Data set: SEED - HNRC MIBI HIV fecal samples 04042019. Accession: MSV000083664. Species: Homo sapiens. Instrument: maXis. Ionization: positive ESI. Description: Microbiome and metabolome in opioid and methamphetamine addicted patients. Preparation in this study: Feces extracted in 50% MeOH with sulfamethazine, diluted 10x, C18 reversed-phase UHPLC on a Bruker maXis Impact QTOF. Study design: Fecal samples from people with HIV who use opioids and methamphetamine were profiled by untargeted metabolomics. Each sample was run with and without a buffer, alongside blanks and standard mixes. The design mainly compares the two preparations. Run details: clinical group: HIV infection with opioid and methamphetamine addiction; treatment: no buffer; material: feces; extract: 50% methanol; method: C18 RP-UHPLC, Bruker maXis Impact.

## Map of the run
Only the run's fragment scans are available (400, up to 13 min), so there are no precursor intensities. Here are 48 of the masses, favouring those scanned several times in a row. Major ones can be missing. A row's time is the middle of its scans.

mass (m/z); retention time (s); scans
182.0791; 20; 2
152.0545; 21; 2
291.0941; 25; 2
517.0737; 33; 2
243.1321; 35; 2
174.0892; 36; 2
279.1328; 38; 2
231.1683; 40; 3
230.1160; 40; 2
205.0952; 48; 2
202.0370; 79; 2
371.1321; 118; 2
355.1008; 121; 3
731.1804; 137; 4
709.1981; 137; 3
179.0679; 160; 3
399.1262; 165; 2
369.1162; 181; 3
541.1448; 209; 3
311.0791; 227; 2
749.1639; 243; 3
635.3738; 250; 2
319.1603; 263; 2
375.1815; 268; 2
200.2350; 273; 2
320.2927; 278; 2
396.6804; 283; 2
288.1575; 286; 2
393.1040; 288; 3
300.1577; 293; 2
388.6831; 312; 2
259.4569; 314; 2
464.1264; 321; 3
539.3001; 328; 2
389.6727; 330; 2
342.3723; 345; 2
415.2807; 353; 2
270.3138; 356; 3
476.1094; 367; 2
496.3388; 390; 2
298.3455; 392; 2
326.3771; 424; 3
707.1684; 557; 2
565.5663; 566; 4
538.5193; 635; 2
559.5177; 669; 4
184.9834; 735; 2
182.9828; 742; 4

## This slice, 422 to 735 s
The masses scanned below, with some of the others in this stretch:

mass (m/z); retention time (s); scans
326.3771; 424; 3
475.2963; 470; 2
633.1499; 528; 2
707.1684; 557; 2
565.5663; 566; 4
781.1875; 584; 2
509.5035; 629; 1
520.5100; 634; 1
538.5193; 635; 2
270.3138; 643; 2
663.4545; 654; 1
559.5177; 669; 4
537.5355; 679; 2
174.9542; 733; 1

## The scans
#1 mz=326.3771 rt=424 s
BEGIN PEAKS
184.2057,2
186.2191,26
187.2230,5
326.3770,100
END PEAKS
Didecyl-dimethylammonium, CCCCCCCCCC[N+](C)(C)CCCCCCCCCC or a close isomer (C22H48N, [M]+). Class: Organonitrogen compounds.
Peak formulas, by exact mass: 186.2191: C12H28N+; 326.3770: precursor

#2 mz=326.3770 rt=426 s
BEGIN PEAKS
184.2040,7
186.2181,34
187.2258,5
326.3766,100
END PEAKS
Ion formula C22H48N+; adduct and structure open. A better scan would help confirm this.

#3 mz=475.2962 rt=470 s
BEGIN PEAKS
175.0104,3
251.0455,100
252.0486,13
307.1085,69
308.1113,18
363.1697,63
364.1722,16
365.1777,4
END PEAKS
Ion C28H44O4P+, likely [M+H]+ of C28H43O4P; structure open.

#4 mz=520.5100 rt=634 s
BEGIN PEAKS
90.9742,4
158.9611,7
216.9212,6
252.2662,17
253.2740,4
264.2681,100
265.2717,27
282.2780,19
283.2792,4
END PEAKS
Ion formula probably C34H66NO2+. This ion alone may not settle the call.

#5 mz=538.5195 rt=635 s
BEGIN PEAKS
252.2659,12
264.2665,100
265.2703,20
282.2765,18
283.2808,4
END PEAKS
Cer 18:1;O2/16:0, C34H67NO3, [M+H]+; ceramide by its class-specific fragments.
Peak formulas, by exact mass: 252.2659: C17H34N+; 264.2665: C18H34N+; 282.2765: C18H36NO+

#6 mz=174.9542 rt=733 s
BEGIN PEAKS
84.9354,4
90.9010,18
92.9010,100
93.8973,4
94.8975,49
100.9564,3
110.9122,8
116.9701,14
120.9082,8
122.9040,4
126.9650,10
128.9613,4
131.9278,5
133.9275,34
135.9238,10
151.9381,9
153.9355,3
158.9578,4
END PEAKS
Reads as inorganic or metal-containing ion.

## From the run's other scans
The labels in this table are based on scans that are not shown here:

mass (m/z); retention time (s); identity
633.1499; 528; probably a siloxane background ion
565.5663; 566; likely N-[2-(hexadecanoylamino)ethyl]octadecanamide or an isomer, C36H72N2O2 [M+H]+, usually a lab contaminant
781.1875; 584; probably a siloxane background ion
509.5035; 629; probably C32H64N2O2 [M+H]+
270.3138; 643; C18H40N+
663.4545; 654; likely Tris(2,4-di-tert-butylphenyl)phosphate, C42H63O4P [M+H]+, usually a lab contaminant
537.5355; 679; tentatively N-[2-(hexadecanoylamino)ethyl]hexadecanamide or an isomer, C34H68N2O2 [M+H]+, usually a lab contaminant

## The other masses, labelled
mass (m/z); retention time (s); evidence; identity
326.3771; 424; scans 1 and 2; Didecyl-dimethylammonium or an isomer, C22H48N [M]+, usually a lab contaminant
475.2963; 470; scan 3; probably C28H43O4P [M+H]+
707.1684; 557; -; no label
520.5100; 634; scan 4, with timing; probably [M+H-H2O]+ of the molecule that gives 538.5193 (Cer 18:1;O2/16:0)
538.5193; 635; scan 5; Cer 18:1;O2/16:0, C34H67NO3 [M+H]+
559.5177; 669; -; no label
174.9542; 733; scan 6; probably an inorganic or metal-containing ion

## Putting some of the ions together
- At 635 s, 2 masses probably come from one molecule, Cer 18:1;O2/16:0 (C34H67NO3): 538.5193 [M+H]+ and 520.5100 [M+H-H2O]+.